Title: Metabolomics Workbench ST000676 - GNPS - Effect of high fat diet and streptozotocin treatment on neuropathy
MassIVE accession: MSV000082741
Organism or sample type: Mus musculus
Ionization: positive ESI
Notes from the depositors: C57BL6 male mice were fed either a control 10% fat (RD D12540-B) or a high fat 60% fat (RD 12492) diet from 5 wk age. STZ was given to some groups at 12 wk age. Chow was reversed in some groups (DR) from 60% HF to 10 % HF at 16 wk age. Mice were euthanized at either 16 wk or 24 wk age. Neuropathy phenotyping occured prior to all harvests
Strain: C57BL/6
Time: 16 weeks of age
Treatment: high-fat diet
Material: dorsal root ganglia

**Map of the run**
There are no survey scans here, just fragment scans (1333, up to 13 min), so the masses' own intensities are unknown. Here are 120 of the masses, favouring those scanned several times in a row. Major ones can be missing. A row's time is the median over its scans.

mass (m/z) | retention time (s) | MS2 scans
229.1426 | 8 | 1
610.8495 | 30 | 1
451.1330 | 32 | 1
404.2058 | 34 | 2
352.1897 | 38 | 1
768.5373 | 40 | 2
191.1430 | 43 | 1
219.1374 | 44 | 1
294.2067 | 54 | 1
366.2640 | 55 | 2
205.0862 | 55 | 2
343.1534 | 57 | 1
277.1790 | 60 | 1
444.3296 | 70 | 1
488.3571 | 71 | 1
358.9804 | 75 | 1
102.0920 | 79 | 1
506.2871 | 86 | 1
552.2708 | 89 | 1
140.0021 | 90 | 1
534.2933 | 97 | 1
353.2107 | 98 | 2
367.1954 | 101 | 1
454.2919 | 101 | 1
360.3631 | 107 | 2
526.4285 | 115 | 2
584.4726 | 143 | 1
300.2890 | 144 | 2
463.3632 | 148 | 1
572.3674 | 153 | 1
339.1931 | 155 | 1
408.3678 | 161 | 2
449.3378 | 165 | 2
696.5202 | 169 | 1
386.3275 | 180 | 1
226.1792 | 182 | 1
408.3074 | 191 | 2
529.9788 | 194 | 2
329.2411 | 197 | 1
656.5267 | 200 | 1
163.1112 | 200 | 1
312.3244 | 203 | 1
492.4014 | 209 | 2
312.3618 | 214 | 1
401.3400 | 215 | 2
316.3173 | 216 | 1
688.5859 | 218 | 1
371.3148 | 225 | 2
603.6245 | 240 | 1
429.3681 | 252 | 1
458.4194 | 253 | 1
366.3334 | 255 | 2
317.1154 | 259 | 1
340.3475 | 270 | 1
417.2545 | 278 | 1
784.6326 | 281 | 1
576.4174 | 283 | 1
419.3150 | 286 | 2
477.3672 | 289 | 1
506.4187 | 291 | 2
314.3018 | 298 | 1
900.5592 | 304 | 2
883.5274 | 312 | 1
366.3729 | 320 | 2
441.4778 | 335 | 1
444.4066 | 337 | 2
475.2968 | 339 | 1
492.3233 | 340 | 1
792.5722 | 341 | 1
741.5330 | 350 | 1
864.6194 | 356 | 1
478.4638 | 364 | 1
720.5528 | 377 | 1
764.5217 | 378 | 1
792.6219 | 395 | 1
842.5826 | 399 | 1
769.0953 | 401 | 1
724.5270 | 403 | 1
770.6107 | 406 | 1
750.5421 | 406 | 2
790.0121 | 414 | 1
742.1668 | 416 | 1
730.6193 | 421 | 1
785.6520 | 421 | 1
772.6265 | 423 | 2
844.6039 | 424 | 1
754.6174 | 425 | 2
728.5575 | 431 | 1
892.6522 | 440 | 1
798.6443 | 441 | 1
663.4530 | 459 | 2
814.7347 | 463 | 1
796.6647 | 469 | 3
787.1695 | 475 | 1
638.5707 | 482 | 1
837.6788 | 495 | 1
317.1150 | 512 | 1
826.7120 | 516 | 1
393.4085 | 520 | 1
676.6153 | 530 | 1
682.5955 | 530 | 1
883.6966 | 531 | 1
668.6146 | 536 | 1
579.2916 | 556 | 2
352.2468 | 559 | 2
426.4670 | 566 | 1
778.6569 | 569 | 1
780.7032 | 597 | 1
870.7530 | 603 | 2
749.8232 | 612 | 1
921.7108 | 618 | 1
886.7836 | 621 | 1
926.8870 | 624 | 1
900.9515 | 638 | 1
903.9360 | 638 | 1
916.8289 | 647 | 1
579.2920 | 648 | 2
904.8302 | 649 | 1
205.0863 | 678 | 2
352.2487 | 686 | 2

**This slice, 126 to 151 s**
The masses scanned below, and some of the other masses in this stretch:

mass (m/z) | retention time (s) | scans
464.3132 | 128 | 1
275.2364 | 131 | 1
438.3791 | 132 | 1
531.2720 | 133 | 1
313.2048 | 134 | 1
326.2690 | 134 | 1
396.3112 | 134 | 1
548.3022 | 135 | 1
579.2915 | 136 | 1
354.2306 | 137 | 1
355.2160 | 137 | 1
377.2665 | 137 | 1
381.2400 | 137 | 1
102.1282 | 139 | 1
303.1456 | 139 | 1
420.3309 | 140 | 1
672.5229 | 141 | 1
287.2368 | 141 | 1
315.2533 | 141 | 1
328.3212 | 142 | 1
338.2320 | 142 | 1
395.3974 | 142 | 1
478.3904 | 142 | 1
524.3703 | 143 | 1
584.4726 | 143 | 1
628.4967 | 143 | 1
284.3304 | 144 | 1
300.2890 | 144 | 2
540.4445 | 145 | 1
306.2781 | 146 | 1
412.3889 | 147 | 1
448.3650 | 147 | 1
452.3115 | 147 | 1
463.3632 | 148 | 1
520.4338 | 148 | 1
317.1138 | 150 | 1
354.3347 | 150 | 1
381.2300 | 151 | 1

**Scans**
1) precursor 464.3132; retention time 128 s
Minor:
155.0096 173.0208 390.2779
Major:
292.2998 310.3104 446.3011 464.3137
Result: [M+H]+ of LPE O-18:2, C23H46NO6P. Confidence 0.95.
Fragment ions:
- 292.2998 C20H38N+
- 310.3104 C20H40NO+
- 390.2779 C20H41NO4P+
- 446.3011 C23H45NO5P+
- 464.3137 precursor

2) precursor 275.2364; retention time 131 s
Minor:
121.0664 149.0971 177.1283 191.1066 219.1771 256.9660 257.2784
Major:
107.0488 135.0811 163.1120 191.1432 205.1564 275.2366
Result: Ranked ion formulas (unconfirmed): C19H31O+, score 0.88. Under C19H31O+: assigned product ions: 191.1432 C13H19O+, 177.1283 C12H17O+, 163.1120 C11H15O+, 135.0811 C9H11O+, 107.0488 C7H7O+.

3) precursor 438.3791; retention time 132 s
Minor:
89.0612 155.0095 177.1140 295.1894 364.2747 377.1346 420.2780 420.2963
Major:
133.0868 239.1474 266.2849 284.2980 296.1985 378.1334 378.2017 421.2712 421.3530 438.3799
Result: Likely formula C23H48O6 ([M+NH4]+, ion C23H52NO6+).

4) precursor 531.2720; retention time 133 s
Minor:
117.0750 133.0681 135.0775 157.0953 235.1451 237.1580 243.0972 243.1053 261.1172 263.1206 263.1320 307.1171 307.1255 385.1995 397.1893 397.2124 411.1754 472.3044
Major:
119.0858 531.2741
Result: Tentative composition C33H39O6+. This ion alone may not settle the call. Confidence 0.74.
Fragment ions:
- 119.0858 C9H11+
- 307.1171 C16H19O6+
- 531.2741 precursor

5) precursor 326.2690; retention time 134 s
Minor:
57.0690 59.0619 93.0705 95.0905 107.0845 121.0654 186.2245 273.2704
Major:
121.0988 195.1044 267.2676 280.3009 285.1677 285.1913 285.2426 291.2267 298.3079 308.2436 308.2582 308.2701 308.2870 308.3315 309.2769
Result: Losses from the precursor: H2O to 308.2582. Small ions: 121.0654 C8H9O+, 57.0690 C4H9+.

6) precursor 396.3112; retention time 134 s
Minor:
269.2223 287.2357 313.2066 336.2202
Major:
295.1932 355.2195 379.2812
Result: Tentative composition C23H42NO4+. A better scan would help confirm this.

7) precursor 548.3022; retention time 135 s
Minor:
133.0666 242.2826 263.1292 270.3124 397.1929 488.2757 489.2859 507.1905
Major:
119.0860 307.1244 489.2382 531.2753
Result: Losses from the precursor: NH3 to 531.2753. Small ions: 119.0860 C9H11+.

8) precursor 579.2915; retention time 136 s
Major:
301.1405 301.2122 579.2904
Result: The ion is C32H44NaO8+. Confidence 0.96.
Fragment ions:
- 301.1405 C16H22NaO4+
- 301.2122 C18H30NaO2+
- 579.2904 precursor

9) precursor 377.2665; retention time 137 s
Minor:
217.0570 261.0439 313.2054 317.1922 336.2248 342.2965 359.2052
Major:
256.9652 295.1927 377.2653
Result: Tentative composition C21H38NaO4+. This ion alone may not settle the call.

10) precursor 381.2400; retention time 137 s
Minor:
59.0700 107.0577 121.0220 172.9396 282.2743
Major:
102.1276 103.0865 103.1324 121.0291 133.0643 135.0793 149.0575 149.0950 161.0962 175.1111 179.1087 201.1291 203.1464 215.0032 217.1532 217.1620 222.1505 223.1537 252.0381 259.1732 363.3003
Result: Small ions: 103.0865 C4H11N2O+, 102.1276 C6H16N+.

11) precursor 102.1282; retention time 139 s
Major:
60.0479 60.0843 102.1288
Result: Tentative composition C6H16N+.

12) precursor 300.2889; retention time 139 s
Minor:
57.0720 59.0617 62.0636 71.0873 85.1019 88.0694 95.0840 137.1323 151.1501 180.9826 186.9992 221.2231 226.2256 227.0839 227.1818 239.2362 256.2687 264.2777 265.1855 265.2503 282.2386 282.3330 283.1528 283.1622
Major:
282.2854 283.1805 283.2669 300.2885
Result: Tentative composition C18H38NO2+. A better scan would help confirm this.

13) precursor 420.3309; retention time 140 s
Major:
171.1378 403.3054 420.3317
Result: Tentatively Triethylene glycol bis(2-ethylhexanoate), CCCCC(CC)C(=O)OCCOCCOCCOC(=O)C(CC)CCCC (C22H42O6, [M+NH4]+). Confidence 0.55.
Candidates for C22H42O6 [M+NH4]+, with the chance of each:
- 0.55 Triethylene glycol bis(2-ethylhexanoate), CCCCC(CC)C(=O)OCCOCCOCCOC(=O)C(CC)CCCC
- 0.03 CCCCC(CC)C(=O)OC(C)OCCOC(C)OC(=O)C(CC)CCCC
- 0.03 CCCC(CCC)C(=O)OCCOCCOCCOC(=O)C(CCC)CCC (in silico)
- 0.39 something else
Fragment ions:
- 171.1378 C10H19O2+
- 403.3054 C22H43O6+
- 420.3317 precursor

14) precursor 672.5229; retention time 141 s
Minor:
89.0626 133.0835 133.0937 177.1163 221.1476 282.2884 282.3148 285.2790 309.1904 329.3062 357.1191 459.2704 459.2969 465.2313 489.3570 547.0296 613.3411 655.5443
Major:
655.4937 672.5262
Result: Tentative composition C34H74NO11+. A better scan would help confirm this.

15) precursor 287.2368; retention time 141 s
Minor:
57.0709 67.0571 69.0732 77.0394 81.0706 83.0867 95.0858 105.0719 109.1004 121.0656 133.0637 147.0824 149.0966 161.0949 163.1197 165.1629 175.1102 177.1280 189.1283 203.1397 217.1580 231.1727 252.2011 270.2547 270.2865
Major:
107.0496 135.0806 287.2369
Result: Likely formula C20H30O ([M+H]+, ion C20H31O+). Confidence 0.85.
Fragment ions:
- 77.0394 C6H5+
- 81.0706 C6H9+
- 95.0858 C7H11+
- 107.0496 C7H7O+
- 109.1004 C8H13+
- 121.0656 C8H9O+
- 135.0806 C9H11O+
- 149.0966 C10H13O+
- 165.1629 C12H21+
- 177.1280 C12H17O+
- 189.1283 C13H17O+
- 217.1580 C15H21O+
- 287.2369 precursor

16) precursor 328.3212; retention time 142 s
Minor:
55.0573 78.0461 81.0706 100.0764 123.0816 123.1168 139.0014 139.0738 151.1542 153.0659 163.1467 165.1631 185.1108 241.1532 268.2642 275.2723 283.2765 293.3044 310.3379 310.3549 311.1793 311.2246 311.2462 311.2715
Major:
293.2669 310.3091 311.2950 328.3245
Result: Losses from the precursor: NH3 to 311.2950. Small ions: 123.1168 C9H15+, 100.0764 C5H10NO+, 81.0706 C6H9+.

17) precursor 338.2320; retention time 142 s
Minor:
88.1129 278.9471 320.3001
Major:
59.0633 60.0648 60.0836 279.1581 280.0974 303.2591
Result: Losses from the precursor: C3H9N to 279.1581. Small ions: 88.1129 C5H14N+.

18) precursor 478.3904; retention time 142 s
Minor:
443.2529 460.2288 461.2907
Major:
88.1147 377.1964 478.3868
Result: Tentative composition C29H52NO4+. A better scan would help confirm this.

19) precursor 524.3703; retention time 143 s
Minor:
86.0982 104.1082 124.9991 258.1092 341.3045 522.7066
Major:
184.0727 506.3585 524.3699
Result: lysophosphatidylcholine; LPC 18:0; C26H54NO7P; [M+H]+. The spectrum gives chain length, not branching or attachment site.
Fragment ions:
- 124.9991 C2H6O4P+
- 184.0727 C5H15NO4P+
- 341.3045 C21H41O3+
- 506.3585 C26H53NO6P+
- 524.3699 precursor

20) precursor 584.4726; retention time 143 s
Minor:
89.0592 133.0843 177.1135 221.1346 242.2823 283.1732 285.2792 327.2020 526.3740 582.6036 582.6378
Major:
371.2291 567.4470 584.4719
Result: [M+NH4]+ of C30H62O9; a weak lead is CCCCCCCCCCCCCCOCCOCCOCCOCCOCCOCCOCCOCCO or something close to it. Confidence 0.51. Class: Organooxygen compounds.
Candidates for C30H62O9 [M+NH4]+, with the chance of each:
- 0.39 CCCCCCCCCCCCCCOCCOCCOCCOCCOCCOCCOCCOCCO
- 0.05 CCCCCCCCCCCCC(C)OCCOCCOCCOCCOCCOCCOCCOCCO (in silico)
- 0.56 something else
Fragment ions:
- 89.0592 C4H9O2+
- 285.2792 C18H37O2+
- 327.2020 C14H31O8+
- 371.2291 C16H35O9+
- 567.4470 C30H63O9+
- 584.4719 precursor

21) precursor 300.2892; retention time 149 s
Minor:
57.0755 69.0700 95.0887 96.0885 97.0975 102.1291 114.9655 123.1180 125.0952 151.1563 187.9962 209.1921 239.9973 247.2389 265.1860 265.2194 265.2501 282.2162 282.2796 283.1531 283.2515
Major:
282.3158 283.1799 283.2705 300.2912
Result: Likely formula C18H37NO2 ([M+H]+, ion C18H38NO2+).

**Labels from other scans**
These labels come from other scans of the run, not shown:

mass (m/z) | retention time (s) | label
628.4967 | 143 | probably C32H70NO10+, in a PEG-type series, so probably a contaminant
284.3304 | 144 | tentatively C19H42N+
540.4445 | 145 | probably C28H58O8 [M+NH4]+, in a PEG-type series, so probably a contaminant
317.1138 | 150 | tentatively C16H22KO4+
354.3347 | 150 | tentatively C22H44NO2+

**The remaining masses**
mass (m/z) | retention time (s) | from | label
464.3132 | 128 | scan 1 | LPE O-18:2, C23H46NO6P [M+H]+
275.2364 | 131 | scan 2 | unlabelled
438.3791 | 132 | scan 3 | probably C23H48O6 [M+NH4]+
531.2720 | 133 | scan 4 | tentatively C33H39O6+
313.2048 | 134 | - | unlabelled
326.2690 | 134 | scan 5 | unlabelled
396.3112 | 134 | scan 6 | tentatively C23H42NO4+
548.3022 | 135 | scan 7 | unlabelled
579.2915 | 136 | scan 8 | C32H44NaO8+
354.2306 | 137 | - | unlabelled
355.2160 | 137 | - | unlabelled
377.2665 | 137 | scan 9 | tentatively C21H38NaO4+
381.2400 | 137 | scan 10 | unlabelled
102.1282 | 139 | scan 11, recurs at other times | tentatively C6H16N+ (perhaps background, or a peak's tail)
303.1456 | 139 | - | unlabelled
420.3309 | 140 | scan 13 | tentatively Triethylene glycol bis(2-ethylhexanoate), C22H42O6 [M+NH4]+, usually a lab contaminant
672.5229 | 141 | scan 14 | tentatively C34H74NO11+, in a PEG-type series, so probably a contaminant
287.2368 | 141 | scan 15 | probably C20H30O [M+H]+
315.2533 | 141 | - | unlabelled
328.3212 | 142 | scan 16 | unlabelled
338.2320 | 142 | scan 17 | unlabelled
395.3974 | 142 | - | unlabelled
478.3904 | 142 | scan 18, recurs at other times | tentatively C29H52NO4+ (perhaps background, or a peak's tail)
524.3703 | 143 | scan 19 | LPC 18:0, C26H54NO7P [M+H]+
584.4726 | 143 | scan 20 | tentatively CCCCCCCCCCCCCCOCCOCCOCCOCCOCCOCCOCCOCCO or an isomer, C30H62O9 [M+NH4]+, usually a lab contaminant
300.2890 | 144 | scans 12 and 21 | probably C18H37NO2 [M+H]+
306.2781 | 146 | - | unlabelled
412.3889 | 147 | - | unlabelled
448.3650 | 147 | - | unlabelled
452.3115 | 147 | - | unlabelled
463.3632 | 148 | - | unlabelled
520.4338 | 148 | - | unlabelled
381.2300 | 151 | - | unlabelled